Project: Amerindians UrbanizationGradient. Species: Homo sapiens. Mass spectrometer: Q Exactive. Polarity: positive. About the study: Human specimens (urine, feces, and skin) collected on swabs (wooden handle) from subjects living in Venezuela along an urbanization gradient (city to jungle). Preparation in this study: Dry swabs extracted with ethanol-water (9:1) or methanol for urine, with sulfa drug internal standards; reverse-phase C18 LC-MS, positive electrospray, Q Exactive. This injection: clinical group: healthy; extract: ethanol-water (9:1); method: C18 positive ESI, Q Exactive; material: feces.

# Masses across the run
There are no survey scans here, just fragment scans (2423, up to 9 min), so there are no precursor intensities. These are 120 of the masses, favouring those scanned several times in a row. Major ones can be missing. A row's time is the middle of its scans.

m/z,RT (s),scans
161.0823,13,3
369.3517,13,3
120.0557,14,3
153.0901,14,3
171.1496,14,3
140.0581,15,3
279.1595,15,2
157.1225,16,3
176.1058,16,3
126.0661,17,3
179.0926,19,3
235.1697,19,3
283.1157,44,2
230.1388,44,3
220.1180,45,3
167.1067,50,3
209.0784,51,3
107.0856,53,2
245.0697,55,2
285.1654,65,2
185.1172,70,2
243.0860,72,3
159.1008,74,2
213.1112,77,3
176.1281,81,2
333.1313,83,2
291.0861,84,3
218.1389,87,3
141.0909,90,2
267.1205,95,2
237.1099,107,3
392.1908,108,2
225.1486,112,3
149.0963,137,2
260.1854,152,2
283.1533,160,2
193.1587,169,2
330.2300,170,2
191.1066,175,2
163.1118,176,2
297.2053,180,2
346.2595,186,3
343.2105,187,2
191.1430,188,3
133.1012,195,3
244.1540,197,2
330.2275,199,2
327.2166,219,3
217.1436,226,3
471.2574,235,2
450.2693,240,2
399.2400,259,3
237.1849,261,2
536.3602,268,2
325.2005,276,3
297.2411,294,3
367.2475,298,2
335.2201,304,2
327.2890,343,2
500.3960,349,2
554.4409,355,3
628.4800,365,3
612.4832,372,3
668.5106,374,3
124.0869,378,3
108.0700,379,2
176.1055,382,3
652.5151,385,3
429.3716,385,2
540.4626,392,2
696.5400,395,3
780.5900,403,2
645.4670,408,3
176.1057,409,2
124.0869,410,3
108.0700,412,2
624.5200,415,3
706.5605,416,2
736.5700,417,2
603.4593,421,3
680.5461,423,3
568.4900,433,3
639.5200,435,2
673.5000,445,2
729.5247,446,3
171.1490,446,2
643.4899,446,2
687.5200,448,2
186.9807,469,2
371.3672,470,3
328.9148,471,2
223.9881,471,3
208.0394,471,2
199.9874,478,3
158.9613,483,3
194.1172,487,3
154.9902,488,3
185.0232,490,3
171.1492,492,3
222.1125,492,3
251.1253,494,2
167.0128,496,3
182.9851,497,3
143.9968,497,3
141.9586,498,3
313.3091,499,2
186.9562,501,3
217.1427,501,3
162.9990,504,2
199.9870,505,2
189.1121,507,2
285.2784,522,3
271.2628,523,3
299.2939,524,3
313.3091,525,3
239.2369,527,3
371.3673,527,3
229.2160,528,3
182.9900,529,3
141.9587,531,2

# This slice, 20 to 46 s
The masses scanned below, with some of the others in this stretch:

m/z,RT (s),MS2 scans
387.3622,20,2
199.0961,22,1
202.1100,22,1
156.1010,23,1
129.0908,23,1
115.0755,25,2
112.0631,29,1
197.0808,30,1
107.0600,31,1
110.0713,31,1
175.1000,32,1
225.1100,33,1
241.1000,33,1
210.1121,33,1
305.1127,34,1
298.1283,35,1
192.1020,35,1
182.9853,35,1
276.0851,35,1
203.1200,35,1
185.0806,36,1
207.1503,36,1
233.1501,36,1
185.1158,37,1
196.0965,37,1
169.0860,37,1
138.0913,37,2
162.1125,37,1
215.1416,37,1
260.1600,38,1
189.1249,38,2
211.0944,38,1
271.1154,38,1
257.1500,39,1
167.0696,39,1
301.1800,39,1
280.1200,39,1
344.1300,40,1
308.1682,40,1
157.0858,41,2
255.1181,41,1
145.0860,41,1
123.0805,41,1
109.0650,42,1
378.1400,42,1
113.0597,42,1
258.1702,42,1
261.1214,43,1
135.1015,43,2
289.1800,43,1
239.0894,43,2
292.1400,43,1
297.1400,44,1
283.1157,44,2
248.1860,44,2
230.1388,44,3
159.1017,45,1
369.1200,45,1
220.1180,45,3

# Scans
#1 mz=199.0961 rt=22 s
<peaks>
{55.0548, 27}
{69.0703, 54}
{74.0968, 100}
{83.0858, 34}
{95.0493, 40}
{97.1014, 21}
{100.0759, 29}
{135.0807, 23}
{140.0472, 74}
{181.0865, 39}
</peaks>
C10H15O4+; most likely C10H14O4 as [M+H]+. No structure assigned. Confidence 0.92.
Annotated peaks:
m/z 181.0865 C10H13O3+
m/z 140.0472 C7H8O3+•
m/z 135.0807 C9H11O+
m/z 97.1014 C7H13+
m/z 95.0493 C6H7O+
m/z 83.0858 C6H11+
m/z 69.0703 C5H9+
m/z 55.0548 C4H7+

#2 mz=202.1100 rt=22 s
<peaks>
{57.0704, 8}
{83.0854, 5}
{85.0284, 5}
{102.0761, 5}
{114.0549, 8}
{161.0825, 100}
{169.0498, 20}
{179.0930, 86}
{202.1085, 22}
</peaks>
Composition C10H12N5+; not identified further.

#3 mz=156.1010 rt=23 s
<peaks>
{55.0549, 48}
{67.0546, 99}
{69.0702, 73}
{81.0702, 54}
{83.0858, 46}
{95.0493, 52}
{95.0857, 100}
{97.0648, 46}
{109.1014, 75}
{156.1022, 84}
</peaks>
Composition C8H14NO2+; not identified further. Confidence 0.99.
Annotated peaks:
m/z 156.1022 precursor
m/z 97.0648 C6H9O+
m/z 95.0857 C7H11+
m/z 95.0493 C6H7O+
m/z 83.0858 C6H11+
m/z 81.0702 C6H9+
m/z 69.0702 C5H9+
m/z 67.0546 C5H7+
m/z 55.0549 C4H7+

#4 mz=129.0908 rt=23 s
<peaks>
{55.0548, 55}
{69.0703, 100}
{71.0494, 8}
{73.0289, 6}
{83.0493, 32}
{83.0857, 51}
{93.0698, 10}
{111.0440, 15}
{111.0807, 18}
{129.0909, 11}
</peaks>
C7H13O2+; most likely C7H12O2 as [M+H]+. No structure assigned. Confidence 0.90.
Annotated peaks:
m/z 129.0909 precursor
m/z 111.0807 C7H11O+
m/z 93.0698 C7H9+
m/z 83.0857 C6H11+
m/z 83.0493 C5H7O+
m/z 73.0289 C3H5O2+
m/z 71.0494 C4H7O+
m/z 69.0703 C5H9+
m/z 55.0548 C4H7+

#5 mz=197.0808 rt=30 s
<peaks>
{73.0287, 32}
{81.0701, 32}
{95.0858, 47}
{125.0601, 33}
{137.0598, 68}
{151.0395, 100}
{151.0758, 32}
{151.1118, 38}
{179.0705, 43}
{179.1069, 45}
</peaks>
C10H13O4+; most likely C10H12O4 as [M+H]+. No structure assigned. Confidence 0.92.
Annotated peaks:
m/z 179.0705 C10H11O3+
m/z 151.0758 C9H11O2+
m/z 151.0395 C8H7O3+
m/z 137.0598 C8H9O2+
m/z 125.0601 C7H9O2+
m/z 95.0858 C7H11+
m/z 81.0701 C6H9+
m/z 73.0287 C3H5O2+

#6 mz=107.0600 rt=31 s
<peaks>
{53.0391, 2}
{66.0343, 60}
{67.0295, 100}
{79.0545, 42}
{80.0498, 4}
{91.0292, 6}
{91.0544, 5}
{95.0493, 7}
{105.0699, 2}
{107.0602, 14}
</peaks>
Composition C6H7N2+; not identified further. Confidence 1.00.
Annotated peaks:
m/z 107.0602 precursor
m/z 91.0292 C5H3N2+
m/z 80.0498 C5H6N+
m/z 67.0295 C3H3N2+
m/z 66.0343 C4H4N+

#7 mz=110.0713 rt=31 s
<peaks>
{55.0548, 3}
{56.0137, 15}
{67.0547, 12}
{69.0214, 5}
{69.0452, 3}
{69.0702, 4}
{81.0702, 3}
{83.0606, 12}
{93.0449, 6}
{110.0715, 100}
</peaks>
C5H8N3+; most likely C5H7N3 as [M+H]+. No structure assigned.

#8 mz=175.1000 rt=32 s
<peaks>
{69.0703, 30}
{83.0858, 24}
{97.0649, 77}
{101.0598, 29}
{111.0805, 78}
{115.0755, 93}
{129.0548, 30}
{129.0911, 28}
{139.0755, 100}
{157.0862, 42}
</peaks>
By mass alone: 83.0858 C6H11+, 69.0703 C5H9+.

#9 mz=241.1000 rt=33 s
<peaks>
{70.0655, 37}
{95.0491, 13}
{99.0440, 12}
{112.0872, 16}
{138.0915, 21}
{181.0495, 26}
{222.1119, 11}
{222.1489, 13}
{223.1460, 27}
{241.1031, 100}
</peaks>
By mass alone: 70.0655 C4H8N+. Commonly read as 70.0655 (proline immonium), though other structures fit.

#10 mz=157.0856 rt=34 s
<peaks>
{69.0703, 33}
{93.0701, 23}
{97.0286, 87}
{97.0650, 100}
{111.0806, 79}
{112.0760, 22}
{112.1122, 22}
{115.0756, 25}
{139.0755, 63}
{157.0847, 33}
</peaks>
Level 4: C8H13O3+.
Annotated peaks:
m/z 157.0847 precursor
m/z 139.0755 C8H11O2+
m/z 115.0756 C6H11O2+
m/z 111.0806 C7H11O+
m/z 97.0650 C6H9O+
m/z 97.0286 C5H5O2+
m/z 93.0701 C7H9+
m/z 69.0703 C5H9+

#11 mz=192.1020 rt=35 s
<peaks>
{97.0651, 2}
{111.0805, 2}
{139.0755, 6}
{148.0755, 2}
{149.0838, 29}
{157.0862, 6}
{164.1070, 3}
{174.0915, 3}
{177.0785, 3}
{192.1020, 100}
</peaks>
Composition C11H14NO2+; not identified further. Confidence 0.98.
Annotated peaks:
m/z 192.1020 precursor
m/z 177.0785 C10H11NO2+•
m/z 174.0915 C11H12NO+
m/z 164.1070 C10H14NO+
m/z 149.0838 C9H11NO+•
m/z 148.0755 C9H10NO+
m/z 139.0755 C8H11O2+
m/z 111.0805 C7H11O+
m/z 97.0651 C6H9O+

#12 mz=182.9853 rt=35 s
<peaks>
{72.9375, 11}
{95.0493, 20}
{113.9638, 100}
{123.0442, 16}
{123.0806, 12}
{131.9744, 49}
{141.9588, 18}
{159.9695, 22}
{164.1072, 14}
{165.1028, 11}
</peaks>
Probably not a sample metabolite as such: iron adduct ion, FeC5H7N2O2+. A better scan would help confirm this. Confidence 0.92.

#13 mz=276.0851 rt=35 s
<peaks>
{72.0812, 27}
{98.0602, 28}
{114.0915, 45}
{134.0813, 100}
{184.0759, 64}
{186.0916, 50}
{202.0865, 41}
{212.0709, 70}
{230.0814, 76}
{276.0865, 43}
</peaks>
By mass alone: 134.0813 C5H12NO3+, 114.0915 C6H12NO+, 72.0812 C4H10N+.

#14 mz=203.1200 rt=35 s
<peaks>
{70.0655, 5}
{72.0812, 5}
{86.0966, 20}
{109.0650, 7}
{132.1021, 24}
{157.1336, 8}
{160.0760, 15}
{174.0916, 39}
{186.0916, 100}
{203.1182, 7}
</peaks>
Tentative composition C9H19N2OS+. A better scan would help confirm this.

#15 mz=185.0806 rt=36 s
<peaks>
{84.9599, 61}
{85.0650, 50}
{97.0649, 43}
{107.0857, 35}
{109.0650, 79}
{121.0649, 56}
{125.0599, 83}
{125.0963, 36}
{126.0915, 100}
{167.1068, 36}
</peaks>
Composition C9H13O4+; not identified further. Confidence 0.95.
Annotated peaks:
m/z 125.0599 C7H9O2+
m/z 121.0649 C8H9O+
m/z 109.0650 C7H9O+
m/z 107.0857 C8H11+
m/z 97.0649 C6H9O+
m/z 85.0650 C5H9O+

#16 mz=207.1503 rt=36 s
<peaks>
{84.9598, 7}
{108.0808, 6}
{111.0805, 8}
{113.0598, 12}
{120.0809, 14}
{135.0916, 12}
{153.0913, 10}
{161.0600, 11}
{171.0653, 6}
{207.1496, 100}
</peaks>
By mass alone: 135.0916 C8H11N2+, 120.0809 C8H10N+, 108.0808 C7H10N+. Commonly read as 120.0809 (phenylalanine immonium), though other structures fit.

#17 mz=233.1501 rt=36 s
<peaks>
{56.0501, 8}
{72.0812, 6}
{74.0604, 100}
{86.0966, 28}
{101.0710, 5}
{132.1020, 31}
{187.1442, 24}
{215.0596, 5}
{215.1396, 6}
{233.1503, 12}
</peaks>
C10H21N2O4+; most likely C10H20N2O4 as [M+H]+. No structure assigned. Confidence 0.96. Class: Carboxylic acids and derivatives.
Annotated peaks:
m/z 233.1503 precursor
m/z 215.1396 C10H19N2O3+
m/z 187.1442 C9H19N2O2+
m/z 132.1020 C6H14NO2+
m/z 101.0710 C4H9N2O+
m/z 86.0966 C5H12N+
m/z 74.0604 C3H8NO+
m/z 72.0812 C4H10N+
m/z 56.0501 C3H6N+

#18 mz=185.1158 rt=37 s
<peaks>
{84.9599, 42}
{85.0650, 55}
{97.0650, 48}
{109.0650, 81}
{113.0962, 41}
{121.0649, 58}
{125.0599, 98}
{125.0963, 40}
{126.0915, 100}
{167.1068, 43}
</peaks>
C10H17O3+; most likely C10H16O3 as [M+H]+. No structure assigned. Confidence 0.77.
Annotated peaks:
m/z 167.1068 C10H15O2+
m/z 125.0599 C7H9O2+
m/z 121.0649 C8H9O+
m/z 113.0962 C7H13O+
m/z 109.0650 C7H9O+
m/z 97.0650 C6H9O+
m/z 85.0650 C5H9O+

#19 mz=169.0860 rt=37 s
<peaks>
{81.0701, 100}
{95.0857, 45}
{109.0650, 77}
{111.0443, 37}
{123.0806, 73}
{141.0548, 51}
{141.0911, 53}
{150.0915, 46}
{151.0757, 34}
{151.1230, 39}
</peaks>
C9H13O3+; most likely C9H12O3 as [M+H]+. No structure assigned. Confidence 0.82.
Annotated peaks:
m/z 151.0757 C9H11O2+
m/z 141.0911 C8H13O2+
m/z 141.0548 C7H9O3+
m/z 111.0443 C6H7O2+
m/z 109.0650 C7H9O+
m/z 95.0857 C7H11+
m/z 81.0701 C6H9+
Possible structures for C9H12O3 [M+H]+ (probability):
0.06 8-oxaspiro[4.5]decane-7,9-dione, O=C1CC2(CCCC2)CC(=O)O1
0.05 Epoxyoxophorone, CC1(C)CC(=O)C2OC2(C)C1=O
0.03 3-[(E)-pent-3-en-2-yl]oxolane-2,5-dione, CC=CC(C)C1CC(=O)OC1=O
0.86 something else

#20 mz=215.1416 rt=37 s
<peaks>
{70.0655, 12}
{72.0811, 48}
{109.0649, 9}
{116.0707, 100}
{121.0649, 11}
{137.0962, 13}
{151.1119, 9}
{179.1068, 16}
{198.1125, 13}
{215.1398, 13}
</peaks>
No annotation.

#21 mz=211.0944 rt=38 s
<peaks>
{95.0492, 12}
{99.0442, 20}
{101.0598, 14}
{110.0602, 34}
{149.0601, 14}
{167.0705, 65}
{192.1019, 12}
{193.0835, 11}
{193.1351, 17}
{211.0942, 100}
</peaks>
Mass differences fit H2O to 193.0835.

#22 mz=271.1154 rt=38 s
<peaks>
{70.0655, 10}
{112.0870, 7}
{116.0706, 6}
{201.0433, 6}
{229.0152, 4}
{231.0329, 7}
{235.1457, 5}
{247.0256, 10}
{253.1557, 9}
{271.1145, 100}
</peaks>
By mass alone: 116.0706 C5H10NO2+, 70.0655 C4H8N+. Commonly read as 70.0655 (proline immonium), though other structures fit.

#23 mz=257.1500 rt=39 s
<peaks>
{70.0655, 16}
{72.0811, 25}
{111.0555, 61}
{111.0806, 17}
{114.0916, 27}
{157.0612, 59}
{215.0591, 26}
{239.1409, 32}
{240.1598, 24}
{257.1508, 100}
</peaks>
Tentative composition C12H21N2O4+. Confidence 0.55.
Annotated peaks:
m/z 257.1508 precursor
m/z 157.0612 C6H9N2O3+
m/z 114.0916 C6H12NO+
m/z 111.0806 C7H11O+
m/z 111.0555 C5H7N2O+
m/z 72.0811 C4H10N+
m/z 70.0655 C4H8N+

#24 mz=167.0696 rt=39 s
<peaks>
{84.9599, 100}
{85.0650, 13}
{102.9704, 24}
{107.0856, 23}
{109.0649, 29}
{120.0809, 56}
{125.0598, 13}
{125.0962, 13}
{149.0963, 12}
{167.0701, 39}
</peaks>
Mass differences fit C2H2O to 125.0598. By mass alone: 107.0856 C8H11+, 85.0650 C5H9O+.

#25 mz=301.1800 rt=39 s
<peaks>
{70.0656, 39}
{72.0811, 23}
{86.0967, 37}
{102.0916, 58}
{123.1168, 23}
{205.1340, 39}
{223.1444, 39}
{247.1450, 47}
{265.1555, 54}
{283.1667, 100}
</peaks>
By mass alone: 123.1168 C9H15+, 102.0916 C5H12NO+, 86.0967 C5H12N+, 72.0811 C4H10N+, 70.0656 C4H8N+. Commonly read as 86.0967 (leucine or isoleucine immonium), 70.0656 (proline immonium), though other structures fit.

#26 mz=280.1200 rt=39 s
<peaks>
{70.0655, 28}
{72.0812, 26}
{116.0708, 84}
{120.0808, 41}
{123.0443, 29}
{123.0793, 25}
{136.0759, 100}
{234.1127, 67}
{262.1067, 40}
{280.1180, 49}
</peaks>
C14H18NO5+; most likely C14H17NO5 as [M+H]+. No structure assigned. Confidence 0.77. Class: Carboxylic acids and derivatives.
Annotated peaks:
m/z 280.1180 precursor
m/z 262.1067 C14H16NO4+
m/z 234.1127 C13H16NO3+
m/z 136.0759 C8H10NO+
m/z 123.0443 C7H7O2+
m/z 120.0808 C8H10N+
m/z 116.0708 C5H10NO2+
m/z 72.0812 C4H10N+
m/z 70.0655 C4H8N+

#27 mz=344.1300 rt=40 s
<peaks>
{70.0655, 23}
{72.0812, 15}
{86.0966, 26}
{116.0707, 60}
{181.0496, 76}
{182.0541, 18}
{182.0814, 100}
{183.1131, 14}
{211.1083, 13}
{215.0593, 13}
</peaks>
By mass alone: 116.0707 C5H10NO2+, 86.0966 C5H12N+, 72.0812 C4H10N+, 70.0655 C4H8N+. Commonly read as 86.0966 (leucine or isoleucine immonium), 70.0655 (proline immonium), though other structures fit.

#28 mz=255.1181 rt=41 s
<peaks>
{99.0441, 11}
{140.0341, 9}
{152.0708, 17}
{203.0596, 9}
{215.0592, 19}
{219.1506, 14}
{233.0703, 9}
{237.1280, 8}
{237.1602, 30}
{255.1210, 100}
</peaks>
No confident match or formula.

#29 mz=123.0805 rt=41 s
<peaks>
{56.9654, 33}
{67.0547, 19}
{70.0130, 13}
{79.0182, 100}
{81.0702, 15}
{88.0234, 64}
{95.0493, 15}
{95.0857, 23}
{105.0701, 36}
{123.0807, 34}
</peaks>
C8H11O+; most likely C8H10O as [M+H]+. No structure assigned. Confidence 0.96.
Annotated peaks:
m/z 105.0701 C8H9+
m/z 95.0857 C7H11+
m/z 95.0493 C6H7O+
m/z 81.0702 C6H9+
m/z 79.0182 C5H3O+
m/z 67.0547 C5H7+

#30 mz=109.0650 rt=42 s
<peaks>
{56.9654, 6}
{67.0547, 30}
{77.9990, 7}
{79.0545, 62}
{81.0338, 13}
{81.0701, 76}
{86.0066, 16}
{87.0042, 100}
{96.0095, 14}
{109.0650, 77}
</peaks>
C7H9O+; most likely C7H8O as [M+H]+. No structure assigned. Confidence 0.94.
Annotated peaks:
m/z 109.0650 precursor
m/z 81.0701 C6H9+
m/z 81.0338 C5H5O+
m/z 79.0545 C6H7+
m/z 67.0547 C5H7+
Possible structures for C7H8O [M+H]+ (probability):
0.06 2-Allylfuran, C=CCc1ccco1
0.04 3-prop-2-enylfuran, C=CCc1ccoc1
0.90 something else

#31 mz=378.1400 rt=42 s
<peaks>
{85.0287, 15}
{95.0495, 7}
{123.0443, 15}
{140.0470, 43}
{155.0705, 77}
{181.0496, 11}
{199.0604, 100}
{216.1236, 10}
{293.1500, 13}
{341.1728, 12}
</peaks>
[M+NH4]+ of C15H20O10: Glucosyringic acid, COc1cc(C(=O)O)cc(OC)c1OC1OC(CO)C(O)C(O)C1O, or an isomer much like it. Confidence 0.91.
Annotated peaks:
m/z 216.1236 C10H18NO4+
m/z 199.0604 C9H11O5+
m/z 181.0496 C9H9O4+
m/z 155.0705 C8H11O3+
m/z 140.0470 C7H8O3+•
m/z 123.0443 C7H7O2+
m/z 95.0495 C6H7O+
m/z 85.0287 C4H5O2+
Possible structures for C15H20O10 [M+NH4]+ (probability):
0.39 Glucosyringic acid, COc1cc(C(=O)O)cc(OC)c1OC1OC(CO)C(O)C(O)C1O
0.12 Benzoic acid + 1O, 2MeO, O-Hex, COc1cc(C(=O)OC2OC(CO)C(O)C(O)C2O)cc(OC)c1O
0.49 something else

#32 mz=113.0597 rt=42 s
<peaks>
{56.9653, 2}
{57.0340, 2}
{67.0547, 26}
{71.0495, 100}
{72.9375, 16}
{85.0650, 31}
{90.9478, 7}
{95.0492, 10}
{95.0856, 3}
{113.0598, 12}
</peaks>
Composition C6H9O2+; not identified further. A better scan would help confirm this. Confidence 0.98.
Annotated peaks:
m/z 113.0598 precursor
m/z 95.0492 C6H7O+
m/z 85.0650 C5H9O+
m/z 71.0495 C4H7O+
m/z 67.0547 C5H7+

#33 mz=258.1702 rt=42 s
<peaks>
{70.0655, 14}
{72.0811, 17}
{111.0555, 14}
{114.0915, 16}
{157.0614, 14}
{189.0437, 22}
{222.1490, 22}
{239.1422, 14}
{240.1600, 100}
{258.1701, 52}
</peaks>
Tentative composition C13H24NO4+. Confidence 0.88.
Annotated peaks:
m/z 258.1701 precursor
m/z 240.1600 C13H22NO3+
m/z 222.1490 C13H20NO2+
m/z 114.0915 C6H12NO+
m/z 72.0811 C4H10N+
m/z 70.0655 C4H8N+

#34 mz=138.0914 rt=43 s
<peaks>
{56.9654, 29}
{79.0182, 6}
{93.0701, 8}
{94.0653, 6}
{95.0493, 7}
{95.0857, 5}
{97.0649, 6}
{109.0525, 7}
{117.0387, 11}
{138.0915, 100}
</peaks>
C8H12NO+; most likely C8H11NO as [M+H]+. No structure assigned. Confidence 0.75.
Annotated peaks:
m/z 138.0915 precursor
m/z 109.0525 C6H7NO+•
m/z 97.0649 C6H9O+
m/z 95.0857 C7H11+
m/z 95.0493 C6H7O+
m/z 94.0653 C6H8N+
m/z 93.0701 C7H9+
m/z 79.0182 C5H3O+

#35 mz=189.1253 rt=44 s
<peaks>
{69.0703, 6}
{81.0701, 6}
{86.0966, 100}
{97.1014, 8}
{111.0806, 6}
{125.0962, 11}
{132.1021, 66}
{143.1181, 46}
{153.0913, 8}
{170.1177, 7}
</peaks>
By mass alone: 97.1014 C7H13+, 86.0966 C5H12N+, 81.0701 C6H9+, 69.0703 C5H9+. Commonly read as 86.0966 (leucine or isoleucine immonium), though other structures fit.

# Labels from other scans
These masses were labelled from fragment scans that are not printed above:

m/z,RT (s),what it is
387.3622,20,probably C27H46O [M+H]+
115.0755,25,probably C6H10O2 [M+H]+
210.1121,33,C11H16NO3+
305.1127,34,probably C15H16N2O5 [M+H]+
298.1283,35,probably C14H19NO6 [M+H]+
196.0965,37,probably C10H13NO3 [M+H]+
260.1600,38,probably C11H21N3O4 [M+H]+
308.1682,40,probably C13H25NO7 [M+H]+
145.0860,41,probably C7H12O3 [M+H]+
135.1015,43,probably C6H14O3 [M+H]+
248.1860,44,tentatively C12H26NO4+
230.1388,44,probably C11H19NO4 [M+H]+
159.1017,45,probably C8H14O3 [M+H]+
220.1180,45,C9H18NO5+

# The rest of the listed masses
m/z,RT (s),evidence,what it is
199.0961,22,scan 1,probably C10H14O4 [M+H]+
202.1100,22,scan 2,probably C10H12N5+
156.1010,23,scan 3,C8H14NO2+
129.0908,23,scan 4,probably C7H12O2 [M+H]+
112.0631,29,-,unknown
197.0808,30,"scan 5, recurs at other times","probably C10H12O4 [M+H]+ (perhaps background, or a peak's tail)"
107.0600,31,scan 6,C6H7N2+
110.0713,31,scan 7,probably C5H7N3 [M+H]+
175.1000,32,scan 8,unknown
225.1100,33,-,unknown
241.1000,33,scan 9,unknown
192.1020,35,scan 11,C11H14NO2+
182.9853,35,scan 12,probably an iron adduct ion
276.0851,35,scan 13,unknown
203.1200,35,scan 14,tentatively C9H19N2OS+
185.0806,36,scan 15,C9H13O4+
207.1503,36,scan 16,unknown
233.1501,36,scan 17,probably C10H20N2O4 [M+H]+
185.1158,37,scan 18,probably C10H16O3 [M+H]+
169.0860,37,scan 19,probably C9H12O3 [M+H]+
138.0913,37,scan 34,probably C8H11NO [M+H]+
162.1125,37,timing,probably [M+NH4]+ of the molecule that gives 145.0860 (C7H12O3)
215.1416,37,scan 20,unknown
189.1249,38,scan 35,unknown
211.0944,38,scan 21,unknown
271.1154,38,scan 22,unknown
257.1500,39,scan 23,tentatively C12H21N2O4+
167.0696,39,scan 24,unknown
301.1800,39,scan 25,unknown
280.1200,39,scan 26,probably C14H17NO5 [M+H]+
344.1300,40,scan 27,unknown
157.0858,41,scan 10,C8H13O3+
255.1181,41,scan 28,unknown
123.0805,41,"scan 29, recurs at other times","probably C8H10O [M+H]+ (perhaps background, or a peak's tail)"
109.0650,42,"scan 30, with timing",probably [M+H-2H2O]+ of the molecule that gives 145.0860 (C7H12O3)
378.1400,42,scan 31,"Glucosyringic acid or an isomer, C15H20O10 [M+NH4]+"
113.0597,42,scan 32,probably C6H9O2+
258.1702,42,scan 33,tentatively C13H24NO4+
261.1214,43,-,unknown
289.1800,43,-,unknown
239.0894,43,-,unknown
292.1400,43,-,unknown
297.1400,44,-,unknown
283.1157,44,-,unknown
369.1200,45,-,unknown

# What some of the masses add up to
- At 41 s, 3 masses probably come from one molecule, C7H12O3: 145.0860 [M+H]+, 162.1125 [M+NH4]+ and 109.0650 [M+H-2H2O]+.